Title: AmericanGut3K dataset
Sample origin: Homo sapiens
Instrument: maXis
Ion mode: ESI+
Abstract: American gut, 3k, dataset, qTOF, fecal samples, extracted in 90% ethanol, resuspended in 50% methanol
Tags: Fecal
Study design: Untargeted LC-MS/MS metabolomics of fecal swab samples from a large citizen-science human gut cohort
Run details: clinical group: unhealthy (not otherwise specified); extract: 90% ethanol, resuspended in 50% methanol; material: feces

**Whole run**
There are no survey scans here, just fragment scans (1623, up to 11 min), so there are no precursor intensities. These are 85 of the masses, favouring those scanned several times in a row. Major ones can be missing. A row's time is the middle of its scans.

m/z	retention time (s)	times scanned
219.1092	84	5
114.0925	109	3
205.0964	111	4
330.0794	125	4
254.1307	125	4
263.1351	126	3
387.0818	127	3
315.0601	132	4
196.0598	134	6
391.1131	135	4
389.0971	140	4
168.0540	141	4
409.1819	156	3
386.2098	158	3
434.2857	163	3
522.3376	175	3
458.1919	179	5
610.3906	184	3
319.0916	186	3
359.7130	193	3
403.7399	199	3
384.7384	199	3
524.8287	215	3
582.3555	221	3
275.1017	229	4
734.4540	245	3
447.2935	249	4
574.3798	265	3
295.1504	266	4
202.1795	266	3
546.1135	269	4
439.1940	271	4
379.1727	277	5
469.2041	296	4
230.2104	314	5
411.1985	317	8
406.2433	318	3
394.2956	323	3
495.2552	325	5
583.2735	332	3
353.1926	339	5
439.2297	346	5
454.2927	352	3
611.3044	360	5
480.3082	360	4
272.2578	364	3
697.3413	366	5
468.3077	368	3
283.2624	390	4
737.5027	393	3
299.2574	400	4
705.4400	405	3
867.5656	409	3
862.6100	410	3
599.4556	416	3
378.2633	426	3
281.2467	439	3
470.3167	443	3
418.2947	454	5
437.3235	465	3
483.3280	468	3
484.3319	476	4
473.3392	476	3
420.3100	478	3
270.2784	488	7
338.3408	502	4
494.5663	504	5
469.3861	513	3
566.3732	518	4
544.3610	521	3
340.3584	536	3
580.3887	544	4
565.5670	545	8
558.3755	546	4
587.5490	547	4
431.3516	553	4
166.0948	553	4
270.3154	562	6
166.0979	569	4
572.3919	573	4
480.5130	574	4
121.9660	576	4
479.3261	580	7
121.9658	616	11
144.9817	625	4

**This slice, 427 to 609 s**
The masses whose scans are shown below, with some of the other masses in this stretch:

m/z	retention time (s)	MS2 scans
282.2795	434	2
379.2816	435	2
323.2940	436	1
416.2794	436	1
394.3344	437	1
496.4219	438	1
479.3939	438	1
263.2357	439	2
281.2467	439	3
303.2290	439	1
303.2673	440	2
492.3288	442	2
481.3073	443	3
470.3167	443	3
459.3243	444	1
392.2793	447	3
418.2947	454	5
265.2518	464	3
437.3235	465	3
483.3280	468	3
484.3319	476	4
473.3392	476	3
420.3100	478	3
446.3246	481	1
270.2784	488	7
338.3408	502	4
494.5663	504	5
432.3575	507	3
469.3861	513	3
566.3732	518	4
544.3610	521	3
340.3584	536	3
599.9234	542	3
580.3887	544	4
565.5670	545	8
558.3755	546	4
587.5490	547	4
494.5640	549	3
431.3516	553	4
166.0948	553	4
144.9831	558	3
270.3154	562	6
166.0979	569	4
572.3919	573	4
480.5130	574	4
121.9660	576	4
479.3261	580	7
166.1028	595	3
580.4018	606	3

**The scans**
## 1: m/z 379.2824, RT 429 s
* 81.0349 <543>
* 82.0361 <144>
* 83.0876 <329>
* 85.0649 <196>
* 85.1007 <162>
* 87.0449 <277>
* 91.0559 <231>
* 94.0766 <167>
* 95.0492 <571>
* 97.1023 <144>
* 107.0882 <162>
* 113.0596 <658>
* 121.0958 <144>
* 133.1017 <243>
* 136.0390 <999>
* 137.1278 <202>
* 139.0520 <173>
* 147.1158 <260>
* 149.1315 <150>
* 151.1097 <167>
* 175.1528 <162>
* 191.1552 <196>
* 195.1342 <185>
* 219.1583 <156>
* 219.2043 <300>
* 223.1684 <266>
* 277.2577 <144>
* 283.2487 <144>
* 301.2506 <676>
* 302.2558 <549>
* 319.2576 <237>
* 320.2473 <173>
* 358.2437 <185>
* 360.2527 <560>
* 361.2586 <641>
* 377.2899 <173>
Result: Composition C23H39O4+; not identified further. A better scan would help confirm this.

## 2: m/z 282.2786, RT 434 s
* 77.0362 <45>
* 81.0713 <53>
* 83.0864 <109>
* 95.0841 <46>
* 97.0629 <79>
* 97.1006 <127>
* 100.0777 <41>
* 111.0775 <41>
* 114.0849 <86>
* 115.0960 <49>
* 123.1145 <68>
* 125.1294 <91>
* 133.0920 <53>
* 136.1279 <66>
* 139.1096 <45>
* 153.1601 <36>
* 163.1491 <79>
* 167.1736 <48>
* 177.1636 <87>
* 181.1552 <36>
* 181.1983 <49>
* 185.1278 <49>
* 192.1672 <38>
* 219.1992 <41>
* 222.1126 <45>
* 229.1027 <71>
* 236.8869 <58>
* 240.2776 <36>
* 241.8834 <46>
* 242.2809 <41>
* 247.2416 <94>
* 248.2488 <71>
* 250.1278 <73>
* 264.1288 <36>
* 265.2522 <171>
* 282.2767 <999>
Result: Composition C18H36NO+; not identified further.

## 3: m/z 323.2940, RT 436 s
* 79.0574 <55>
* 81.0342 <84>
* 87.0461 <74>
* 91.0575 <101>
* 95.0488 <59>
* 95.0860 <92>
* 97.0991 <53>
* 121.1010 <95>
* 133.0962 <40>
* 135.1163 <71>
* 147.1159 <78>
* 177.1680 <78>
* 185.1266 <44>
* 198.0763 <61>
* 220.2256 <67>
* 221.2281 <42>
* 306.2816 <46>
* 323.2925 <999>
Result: Ion formula probably C21H39O2+.

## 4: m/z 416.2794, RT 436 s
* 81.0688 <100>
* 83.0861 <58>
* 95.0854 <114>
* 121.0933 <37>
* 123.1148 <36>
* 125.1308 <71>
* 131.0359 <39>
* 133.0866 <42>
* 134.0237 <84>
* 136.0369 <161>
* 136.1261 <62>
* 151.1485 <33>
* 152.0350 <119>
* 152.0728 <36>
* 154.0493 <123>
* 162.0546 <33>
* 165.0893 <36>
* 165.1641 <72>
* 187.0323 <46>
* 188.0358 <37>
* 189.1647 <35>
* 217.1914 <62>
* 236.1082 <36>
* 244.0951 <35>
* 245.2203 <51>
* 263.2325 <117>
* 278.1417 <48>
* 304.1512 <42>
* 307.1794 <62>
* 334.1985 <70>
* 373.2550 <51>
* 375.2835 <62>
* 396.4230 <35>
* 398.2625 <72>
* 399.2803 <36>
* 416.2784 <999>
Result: Ion formula probably C25H38NO4+.

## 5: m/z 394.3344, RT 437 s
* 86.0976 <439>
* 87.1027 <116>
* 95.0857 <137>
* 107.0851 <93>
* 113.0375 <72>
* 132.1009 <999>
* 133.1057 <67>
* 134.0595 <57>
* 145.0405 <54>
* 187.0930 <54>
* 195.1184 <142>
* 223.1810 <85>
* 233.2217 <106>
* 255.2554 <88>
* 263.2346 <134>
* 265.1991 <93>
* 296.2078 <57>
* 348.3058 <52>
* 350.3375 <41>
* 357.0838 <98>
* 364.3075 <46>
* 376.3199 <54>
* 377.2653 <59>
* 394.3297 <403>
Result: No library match. Formula: undetermined. Small ions: 107.0851 C8H11+, 95.0857 C7H11+.

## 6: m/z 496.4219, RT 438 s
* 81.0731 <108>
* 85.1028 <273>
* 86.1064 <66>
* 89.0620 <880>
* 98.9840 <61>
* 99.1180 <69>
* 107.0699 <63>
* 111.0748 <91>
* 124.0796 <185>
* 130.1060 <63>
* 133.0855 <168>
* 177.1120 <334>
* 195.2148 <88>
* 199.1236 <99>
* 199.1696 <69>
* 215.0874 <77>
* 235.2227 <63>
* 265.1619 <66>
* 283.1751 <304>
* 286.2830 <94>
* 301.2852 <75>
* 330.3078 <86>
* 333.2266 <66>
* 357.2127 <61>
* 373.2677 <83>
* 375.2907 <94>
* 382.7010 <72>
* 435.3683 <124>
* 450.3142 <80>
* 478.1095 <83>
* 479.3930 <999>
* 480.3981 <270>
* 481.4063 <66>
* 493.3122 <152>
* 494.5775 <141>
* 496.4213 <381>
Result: Ion formula probably C26H58NO7+.

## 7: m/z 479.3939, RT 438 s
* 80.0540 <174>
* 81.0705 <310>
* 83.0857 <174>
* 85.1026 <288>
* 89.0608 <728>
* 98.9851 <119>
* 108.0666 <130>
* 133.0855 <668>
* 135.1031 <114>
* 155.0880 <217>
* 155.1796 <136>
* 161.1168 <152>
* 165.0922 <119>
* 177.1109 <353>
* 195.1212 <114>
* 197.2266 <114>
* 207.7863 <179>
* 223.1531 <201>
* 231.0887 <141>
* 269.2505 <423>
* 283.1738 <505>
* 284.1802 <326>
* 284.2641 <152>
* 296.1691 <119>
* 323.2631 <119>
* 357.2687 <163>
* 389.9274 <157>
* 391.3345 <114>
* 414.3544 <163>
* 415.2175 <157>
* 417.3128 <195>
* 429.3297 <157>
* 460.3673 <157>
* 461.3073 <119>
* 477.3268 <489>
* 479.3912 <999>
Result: Ion C26H55O7+, likely [M+H]+ of C26H54O7; structure open.

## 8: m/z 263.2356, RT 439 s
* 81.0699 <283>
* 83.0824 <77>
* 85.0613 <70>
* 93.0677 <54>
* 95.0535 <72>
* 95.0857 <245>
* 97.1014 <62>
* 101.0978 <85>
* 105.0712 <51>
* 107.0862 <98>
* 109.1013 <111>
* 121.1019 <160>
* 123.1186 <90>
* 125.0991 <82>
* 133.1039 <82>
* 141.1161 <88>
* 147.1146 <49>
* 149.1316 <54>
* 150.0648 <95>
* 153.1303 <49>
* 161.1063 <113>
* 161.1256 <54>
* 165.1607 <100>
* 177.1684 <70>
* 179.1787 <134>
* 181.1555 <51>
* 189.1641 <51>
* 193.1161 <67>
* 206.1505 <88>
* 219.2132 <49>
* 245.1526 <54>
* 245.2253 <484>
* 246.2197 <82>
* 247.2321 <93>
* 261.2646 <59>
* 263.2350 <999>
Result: Ion formula probably C18H31O+.

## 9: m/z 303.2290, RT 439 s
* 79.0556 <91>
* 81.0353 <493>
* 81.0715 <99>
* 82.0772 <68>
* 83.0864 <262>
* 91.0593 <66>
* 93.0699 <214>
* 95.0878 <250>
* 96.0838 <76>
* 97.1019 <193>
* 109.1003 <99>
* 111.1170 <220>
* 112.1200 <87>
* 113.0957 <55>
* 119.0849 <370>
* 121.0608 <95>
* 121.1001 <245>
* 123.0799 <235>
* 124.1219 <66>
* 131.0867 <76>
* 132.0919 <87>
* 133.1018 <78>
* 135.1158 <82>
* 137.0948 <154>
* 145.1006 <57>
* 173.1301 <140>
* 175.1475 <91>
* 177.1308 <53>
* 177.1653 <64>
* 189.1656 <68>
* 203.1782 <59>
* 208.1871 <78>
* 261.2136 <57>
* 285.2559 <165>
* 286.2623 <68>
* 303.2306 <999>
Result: Ion formula probably C18H32NaO2+. This ion alone may not settle the call. Confidence 0.88.
Peak formulas, by exact mass:
93.0699 = C7H9+
97.1019 = C7H13+
109.1003 = C8H13+
111.1170 = C8H15+
113.0957 = C7H13O+
119.0849 = C9H11+
121.1001 = C9H13+
123.0799 = C8H11O+
133.1018 = C10H13+
135.1158 = C10H15+
137.0948 = C9H13O+
145.1006 = C11H13+
175.1475 = C13H19+
203.1782 = C15H23+
303.2306 = precursor

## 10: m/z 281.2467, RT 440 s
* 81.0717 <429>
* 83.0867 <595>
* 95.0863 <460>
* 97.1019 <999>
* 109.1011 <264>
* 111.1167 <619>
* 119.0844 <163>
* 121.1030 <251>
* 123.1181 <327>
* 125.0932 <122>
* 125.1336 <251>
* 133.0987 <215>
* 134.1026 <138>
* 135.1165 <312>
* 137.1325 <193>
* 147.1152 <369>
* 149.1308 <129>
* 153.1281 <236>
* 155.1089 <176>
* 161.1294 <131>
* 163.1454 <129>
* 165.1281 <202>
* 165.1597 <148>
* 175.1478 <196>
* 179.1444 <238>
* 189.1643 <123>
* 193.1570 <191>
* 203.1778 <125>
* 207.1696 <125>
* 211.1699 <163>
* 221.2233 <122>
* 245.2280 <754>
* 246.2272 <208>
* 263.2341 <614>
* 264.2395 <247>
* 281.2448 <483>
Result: Composition C18H33O2+; not identified further. A better scan would help confirm this.

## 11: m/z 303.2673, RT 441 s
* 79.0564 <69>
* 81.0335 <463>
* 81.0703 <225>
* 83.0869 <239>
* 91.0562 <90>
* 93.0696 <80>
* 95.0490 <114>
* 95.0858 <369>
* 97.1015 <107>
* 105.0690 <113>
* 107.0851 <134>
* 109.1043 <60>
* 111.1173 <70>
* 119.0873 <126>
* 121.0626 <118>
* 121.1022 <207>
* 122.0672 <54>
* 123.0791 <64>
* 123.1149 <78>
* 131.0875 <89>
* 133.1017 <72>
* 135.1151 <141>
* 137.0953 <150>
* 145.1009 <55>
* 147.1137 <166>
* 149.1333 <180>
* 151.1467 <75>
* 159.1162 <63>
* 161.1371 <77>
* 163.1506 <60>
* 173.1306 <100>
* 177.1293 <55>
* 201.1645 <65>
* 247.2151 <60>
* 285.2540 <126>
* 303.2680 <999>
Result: Composition C21H35O+; not identified further. A better scan would help confirm this.

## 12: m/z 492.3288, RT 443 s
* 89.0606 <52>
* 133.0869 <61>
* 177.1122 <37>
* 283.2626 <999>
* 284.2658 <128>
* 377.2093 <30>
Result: Ion formula probably C28H46NO6+. A better scan would help confirm this. Confidence 0.65.
Peak formulas, by exact mass:
283.2626 = C18H35O2+

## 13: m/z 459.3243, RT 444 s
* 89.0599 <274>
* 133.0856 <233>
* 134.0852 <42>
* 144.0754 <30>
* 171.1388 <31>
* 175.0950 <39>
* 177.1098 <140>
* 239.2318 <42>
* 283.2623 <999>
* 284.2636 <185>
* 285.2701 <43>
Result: Ion formula probably C27H43N2O4+. A better scan would help confirm this. Confidence 0.69.
Peak formulas, by exact mass:
283.2623 = C18H35O2+

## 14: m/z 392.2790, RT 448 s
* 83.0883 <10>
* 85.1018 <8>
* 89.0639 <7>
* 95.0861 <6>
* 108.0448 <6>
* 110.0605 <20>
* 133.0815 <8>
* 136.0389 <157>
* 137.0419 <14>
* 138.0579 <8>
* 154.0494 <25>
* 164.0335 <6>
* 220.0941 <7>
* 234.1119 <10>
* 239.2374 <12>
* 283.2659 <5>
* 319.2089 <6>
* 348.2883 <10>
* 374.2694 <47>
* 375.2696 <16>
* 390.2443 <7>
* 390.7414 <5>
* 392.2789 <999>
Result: Composition C23H38NO4+; not identified further. Confidence 1.00. Likely class: Benzene and substituted derivatives.
Peak formulas, by exact mass:
85.1018 = C6H13+
110.0605 = C6H8NO+
136.0389 = C7H6NO2+
154.0494 = C7H8NO3+
234.1119 = C13H16NO3+
239.2374 = C16H31O+
348.2883 = C22H38NO2+ loss of CO2
374.2694 = C23H36NO3+ loss of H2O
392.2789 = precursor

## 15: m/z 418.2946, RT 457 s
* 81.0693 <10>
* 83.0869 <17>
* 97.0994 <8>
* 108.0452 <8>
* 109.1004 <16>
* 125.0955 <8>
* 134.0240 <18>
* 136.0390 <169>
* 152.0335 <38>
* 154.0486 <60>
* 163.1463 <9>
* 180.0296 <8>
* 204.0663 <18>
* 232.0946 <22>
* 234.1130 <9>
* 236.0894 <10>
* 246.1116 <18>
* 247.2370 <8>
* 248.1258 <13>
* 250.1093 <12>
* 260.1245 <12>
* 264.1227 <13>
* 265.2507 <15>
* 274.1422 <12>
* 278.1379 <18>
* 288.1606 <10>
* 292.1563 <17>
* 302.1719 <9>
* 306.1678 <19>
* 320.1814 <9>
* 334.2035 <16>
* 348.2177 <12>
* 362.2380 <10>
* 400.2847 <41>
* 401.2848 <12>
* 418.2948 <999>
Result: Composition C25H40NO4+; not identified further. Confidence 1.00. Likely class: Benzene and substituted derivatives.
Peak formulas, by exact mass:
81.0693 = C6H9+
109.1004 = C8H13+
125.0955 = C8H13O+
134.0240 = C7H4NO2+
136.0390 = C7H6NO2+
152.0335 = C7H6NO3+
154.0486 = C7H8NO3+
180.0296 = C8H6NO4+
204.0663 = C11H10NO3+
234.1130 = C13H16NO3+
246.1116 = C14H16NO3+
264.1227 = C14H18NO4+
265.2507 = C18H33O+
274.1422 = C16H20NO3+
278.1379 = C15H20NO4+
288.1606 = C17H22NO3+
306.1678 = C17H24NO4+
348.2177 = C20H30NO4+ loss of C5H10
400.2847 = C25H38NO3+ loss of H2O
418.2948 = precursor

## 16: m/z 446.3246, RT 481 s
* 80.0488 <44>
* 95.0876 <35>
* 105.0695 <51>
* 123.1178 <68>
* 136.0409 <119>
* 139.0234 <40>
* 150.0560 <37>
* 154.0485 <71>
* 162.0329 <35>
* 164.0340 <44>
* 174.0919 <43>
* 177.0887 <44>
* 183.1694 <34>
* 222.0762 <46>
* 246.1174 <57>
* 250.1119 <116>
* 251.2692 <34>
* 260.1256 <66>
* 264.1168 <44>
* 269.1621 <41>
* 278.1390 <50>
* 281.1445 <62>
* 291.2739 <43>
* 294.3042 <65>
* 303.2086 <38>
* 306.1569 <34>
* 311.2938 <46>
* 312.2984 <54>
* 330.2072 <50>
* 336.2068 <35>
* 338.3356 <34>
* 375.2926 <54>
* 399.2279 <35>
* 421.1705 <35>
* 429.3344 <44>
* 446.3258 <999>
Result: Ion formula probably C27H44NO4+. A better scan would help confirm this.

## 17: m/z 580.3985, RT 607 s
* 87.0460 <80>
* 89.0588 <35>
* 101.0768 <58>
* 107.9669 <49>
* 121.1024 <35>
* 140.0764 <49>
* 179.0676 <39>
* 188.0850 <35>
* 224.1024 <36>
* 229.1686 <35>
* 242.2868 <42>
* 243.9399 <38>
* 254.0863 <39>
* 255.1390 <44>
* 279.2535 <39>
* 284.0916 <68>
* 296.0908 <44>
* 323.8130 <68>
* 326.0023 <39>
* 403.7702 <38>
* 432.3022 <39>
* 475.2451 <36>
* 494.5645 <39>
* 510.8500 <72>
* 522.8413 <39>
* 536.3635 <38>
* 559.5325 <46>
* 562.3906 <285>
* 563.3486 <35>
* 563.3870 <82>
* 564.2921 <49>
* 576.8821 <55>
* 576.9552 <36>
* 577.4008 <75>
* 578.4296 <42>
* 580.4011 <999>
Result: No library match. Ranked ion formulas (unconfirmed): C36H54NO5+ 0.24. Small ions: 89.0588 C4H9O2+.

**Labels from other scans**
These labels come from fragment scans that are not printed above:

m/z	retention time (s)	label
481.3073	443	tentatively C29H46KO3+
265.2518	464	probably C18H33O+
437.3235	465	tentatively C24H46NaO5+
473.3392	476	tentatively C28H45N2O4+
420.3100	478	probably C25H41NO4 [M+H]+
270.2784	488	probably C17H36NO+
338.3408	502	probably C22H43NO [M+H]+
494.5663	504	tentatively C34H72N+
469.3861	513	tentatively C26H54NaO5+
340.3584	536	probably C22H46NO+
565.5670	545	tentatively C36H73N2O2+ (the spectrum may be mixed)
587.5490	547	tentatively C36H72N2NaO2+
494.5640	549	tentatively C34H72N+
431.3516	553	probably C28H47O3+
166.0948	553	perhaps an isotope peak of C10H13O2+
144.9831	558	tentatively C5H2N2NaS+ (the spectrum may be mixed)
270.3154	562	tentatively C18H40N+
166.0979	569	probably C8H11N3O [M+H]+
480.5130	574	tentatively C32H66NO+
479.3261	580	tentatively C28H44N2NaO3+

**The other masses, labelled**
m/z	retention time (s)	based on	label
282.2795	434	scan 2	probably C18H36NO+
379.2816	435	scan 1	probably C23H39O4+
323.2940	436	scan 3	tentatively C21H39O2+
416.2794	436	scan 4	tentatively C25H38NO4+
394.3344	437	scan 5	unknown
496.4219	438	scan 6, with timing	probably [M+NH4]+ of the molecule that gives 479.3939 (C26H54O7)
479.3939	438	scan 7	probably C26H54O7 [M+H]+
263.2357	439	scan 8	tentatively C18H31O+
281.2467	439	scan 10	probably C18H33O2+
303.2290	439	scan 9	tentatively C18H32NaO2+
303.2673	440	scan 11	probably C21H35O+
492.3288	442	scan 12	tentatively C28H46NO6+
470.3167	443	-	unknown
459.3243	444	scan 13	tentatively C27H43N2O4+
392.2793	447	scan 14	C23H38NO4+
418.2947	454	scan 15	C25H40NO4+
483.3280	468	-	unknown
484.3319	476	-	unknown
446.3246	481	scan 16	tentatively C27H44NO4+
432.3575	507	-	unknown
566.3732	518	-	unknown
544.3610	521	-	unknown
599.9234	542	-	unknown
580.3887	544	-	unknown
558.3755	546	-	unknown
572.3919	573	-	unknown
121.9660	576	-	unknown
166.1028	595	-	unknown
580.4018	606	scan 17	unknown

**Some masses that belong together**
- At 438 s, 2 masses probably come from one molecule, C26H54O7: 479.3939 [M+H]+ and 496.4219 [M+NH4]+.